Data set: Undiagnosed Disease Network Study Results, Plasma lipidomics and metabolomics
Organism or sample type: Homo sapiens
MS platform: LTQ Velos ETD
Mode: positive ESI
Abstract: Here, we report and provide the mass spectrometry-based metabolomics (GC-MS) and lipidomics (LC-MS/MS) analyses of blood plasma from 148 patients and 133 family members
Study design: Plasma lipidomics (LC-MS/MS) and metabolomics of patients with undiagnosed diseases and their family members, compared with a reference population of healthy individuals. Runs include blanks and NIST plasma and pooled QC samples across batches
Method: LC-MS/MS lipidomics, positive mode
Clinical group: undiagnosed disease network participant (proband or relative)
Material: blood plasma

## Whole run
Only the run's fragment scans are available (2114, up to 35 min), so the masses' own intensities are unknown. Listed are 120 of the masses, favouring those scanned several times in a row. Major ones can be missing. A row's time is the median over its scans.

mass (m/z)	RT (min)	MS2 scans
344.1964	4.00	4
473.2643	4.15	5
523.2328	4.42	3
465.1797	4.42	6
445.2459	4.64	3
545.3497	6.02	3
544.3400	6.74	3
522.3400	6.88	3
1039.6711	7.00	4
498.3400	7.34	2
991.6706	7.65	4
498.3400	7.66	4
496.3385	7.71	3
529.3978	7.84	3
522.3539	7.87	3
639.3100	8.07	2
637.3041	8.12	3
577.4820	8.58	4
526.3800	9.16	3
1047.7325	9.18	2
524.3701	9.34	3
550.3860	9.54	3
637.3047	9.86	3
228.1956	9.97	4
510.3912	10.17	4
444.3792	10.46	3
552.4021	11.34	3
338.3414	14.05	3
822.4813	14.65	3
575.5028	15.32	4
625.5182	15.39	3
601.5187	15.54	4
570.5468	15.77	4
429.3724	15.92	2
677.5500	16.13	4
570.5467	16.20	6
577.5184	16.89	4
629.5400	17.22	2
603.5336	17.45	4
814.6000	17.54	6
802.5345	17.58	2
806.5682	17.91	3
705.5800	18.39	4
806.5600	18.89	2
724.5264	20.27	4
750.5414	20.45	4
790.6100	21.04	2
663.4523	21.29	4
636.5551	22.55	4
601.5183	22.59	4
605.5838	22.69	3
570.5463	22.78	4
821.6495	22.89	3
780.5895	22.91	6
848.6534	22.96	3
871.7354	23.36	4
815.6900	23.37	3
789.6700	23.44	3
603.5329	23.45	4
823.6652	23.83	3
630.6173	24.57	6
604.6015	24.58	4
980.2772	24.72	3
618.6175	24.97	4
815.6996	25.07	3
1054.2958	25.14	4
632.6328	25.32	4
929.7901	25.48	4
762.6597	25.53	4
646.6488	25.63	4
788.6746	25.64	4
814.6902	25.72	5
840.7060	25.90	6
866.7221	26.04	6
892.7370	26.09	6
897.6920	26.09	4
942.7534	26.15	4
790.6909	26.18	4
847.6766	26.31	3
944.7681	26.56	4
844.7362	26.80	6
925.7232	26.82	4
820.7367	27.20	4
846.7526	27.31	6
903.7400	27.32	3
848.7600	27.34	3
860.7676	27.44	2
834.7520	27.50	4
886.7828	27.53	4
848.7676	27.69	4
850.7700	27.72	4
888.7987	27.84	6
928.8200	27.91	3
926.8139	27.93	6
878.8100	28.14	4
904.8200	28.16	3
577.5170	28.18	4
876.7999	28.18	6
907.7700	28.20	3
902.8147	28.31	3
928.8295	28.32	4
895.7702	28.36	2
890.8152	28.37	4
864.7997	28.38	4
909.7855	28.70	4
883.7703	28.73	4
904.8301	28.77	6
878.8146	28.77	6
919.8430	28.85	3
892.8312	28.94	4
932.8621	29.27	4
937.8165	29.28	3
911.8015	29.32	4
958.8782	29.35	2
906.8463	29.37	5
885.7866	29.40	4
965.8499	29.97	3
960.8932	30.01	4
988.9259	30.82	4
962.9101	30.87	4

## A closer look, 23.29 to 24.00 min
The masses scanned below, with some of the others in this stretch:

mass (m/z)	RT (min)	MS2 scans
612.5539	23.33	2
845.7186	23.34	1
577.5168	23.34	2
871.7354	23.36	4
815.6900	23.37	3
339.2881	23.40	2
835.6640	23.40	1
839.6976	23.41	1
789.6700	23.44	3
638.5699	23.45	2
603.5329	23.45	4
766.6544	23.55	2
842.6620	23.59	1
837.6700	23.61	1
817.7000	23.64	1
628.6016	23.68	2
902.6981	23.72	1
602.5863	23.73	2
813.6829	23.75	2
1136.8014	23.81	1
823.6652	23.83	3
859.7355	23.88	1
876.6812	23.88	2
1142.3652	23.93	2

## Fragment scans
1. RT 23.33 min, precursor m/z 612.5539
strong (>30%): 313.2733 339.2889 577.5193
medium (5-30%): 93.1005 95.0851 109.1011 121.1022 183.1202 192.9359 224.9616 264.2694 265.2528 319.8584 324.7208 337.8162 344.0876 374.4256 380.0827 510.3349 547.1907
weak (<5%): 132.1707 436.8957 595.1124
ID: Ion formula C37H74NO5+; adduct and structure open.
Assigned peaks:
  95.0851 C7H11+
  109.1011 C8H13+
  264.2694 C18H34N+
  265.2528 C18H33O+
  313.2733 C19H37O3+
  339.2889 C21H39O3+
  577.5193 C37H69O4+

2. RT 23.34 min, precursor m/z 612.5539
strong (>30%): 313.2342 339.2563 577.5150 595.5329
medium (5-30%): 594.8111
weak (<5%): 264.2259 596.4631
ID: Ion formula probably C37H74NO5+.

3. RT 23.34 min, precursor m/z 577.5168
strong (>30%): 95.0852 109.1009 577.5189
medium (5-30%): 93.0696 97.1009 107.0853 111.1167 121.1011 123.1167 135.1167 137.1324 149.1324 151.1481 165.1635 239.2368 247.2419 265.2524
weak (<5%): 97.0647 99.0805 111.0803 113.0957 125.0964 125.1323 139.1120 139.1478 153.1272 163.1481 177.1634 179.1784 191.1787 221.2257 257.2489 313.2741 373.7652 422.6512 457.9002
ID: Ion formula C37H69O4+; adduct and structure open.
Assigned peaks:
  93.0696 C7H9+
  95.0852 C7H11+
  97.1009 C7H13+
  107.0853 C8H11+
  109.1009 C8H13+
  111.0803 C7H11O+
  111.1167 C8H15+
  121.1011 C9H13+
  123.1167 C9H15+
  125.1323 C9H17+
  135.1167 C10H15+
  137.1324 C10H17+
  139.1120 C9H15O+
  149.1324 C11H17+
  151.1481 C11H19+
  163.1481 C12H19+
  165.1635 C12H21+
  221.2257 C16H29+
  239.2368 C16H31O+
  247.2419 C18H31+
  265.2524 C18H33O+
  313.2741 C19H37O3+
  577.5189 C37H69O4+ (precursor)

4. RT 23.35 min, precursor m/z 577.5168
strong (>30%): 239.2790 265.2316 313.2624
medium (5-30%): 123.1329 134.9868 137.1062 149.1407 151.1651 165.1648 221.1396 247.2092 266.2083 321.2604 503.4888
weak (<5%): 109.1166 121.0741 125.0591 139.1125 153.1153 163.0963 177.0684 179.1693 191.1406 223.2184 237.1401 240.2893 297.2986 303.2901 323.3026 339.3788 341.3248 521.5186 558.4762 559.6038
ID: Ion formula C37H69O4+; adduct and structure open. A better scan would help confirm this.

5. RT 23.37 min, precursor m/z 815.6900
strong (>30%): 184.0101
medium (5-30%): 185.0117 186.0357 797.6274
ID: Ion formula probably C47H94N2O6P+. What was isolated is the M+2 isotope of that ion.

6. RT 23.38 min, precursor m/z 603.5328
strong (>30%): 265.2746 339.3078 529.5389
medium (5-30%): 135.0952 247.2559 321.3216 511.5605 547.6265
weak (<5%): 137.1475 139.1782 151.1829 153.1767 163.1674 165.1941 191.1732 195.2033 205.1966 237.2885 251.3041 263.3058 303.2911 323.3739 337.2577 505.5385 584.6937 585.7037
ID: Ion formula C39H71O4+; adduct and structure open. A better scan would help confirm this. Much of the strong signal is not assigned to this ion.

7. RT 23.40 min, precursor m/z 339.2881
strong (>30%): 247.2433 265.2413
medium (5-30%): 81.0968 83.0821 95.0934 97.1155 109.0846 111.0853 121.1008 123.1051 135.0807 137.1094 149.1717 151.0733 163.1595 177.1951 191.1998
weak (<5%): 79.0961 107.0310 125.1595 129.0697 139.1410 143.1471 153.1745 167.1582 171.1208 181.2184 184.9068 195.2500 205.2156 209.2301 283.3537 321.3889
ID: Ion formula C21H39O3+; adduct and structure open. A better scan would help confirm this. Much of the strong signal is not assigned to this ion.

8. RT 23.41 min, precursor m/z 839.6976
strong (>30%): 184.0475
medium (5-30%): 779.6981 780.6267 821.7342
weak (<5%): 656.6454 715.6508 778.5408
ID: Ion formula probably C49H96N2O6P+. A better scan would help confirm this.

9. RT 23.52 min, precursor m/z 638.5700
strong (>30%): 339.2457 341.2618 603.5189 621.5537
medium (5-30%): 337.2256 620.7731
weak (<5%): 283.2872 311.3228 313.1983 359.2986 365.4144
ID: Ion formula probably C39H76NO5+. Much of the strong signal is not assigned to this ion.

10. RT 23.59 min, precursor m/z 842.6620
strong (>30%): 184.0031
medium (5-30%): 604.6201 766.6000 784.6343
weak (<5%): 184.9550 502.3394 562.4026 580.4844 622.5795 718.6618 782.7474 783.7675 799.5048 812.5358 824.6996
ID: A weak lead: PC 40:2, C48H92NO8P, [M+H]+.

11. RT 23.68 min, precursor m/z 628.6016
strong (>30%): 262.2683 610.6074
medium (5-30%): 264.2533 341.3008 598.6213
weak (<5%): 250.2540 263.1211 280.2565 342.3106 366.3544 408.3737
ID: Ion formula C42H78NO2+; adduct and structure open. A better scan would help confirm this. Much of the strong signal is not assigned to this ion.

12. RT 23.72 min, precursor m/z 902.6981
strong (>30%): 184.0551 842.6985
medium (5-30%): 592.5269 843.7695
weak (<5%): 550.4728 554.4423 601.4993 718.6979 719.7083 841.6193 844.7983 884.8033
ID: Ion formula probably C54H97NO7P+. A better scan would help confirm this. Much of the strong signal is not assigned to this ion.

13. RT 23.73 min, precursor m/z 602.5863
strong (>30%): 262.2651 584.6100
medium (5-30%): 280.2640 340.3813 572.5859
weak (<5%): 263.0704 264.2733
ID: Ion formula C40H76NO2+; adduct and structure open. A better scan would help confirm this.

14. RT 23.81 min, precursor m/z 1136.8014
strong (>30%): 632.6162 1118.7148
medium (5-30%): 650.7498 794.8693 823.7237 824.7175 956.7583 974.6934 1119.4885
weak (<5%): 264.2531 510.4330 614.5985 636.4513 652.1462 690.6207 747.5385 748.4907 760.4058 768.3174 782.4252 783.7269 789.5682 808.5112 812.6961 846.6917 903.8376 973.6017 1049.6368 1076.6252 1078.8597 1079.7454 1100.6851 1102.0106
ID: Ion formula probably C60H114NO18+. A better scan would help confirm this.

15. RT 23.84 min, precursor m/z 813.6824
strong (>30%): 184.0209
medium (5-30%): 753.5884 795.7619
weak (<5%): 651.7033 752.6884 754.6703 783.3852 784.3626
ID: Ion formula probably C47H94N2O6P+. A better scan would help confirm this. Much of the strong signal is not assigned to this ion.

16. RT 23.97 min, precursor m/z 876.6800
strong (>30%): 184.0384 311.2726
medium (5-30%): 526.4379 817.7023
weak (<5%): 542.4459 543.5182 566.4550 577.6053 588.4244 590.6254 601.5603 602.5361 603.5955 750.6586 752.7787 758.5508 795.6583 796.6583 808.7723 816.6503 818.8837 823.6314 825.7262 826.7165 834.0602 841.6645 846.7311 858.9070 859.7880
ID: A weak lead: PC O-44:6, C52H94NO7P, [M+H]+. A better scan would help confirm this.
Assigned peaks:
  184.0384 C11H6NO2+
  311.2726 C23H35+
  526.4379 C31H61NO3P+
  590.6254 C40H80NO+

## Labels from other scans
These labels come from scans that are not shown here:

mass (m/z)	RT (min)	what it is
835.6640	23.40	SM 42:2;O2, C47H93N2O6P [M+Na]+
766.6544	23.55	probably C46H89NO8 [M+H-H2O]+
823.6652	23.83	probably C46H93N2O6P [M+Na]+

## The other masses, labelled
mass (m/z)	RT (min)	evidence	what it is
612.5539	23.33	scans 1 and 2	C37H74NO5+
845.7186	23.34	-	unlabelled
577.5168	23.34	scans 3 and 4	C37H69O4+
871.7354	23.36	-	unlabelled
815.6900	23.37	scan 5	perhaps an isotope peak of C47H94N2O6P+
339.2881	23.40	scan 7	probably C21H39O3+ (the spectrum may be mixed)
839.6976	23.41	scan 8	tentatively C49H96N2O6P+
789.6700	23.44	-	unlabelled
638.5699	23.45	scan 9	tentatively C39H76NO5+ (the spectrum may be mixed)
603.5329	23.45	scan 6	probably C39H71O4+ (the spectrum may be mixed)
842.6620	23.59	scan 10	tentatively PC 40:2, C48H92NO8P [M+H]+
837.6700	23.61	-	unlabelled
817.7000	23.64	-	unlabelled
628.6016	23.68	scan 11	probably C42H78NO2+ (the spectrum may be mixed)
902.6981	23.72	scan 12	tentatively C54H97NO7P+ (the spectrum may be mixed)
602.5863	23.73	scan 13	probably C40H76NO2+
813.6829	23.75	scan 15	tentatively C47H94N2O6P+ (the spectrum may be mixed)
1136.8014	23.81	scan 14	tentatively C60H114NO18+
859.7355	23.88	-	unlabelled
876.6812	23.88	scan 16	tentatively PC O-44:6, C52H94NO7P [M+H]+
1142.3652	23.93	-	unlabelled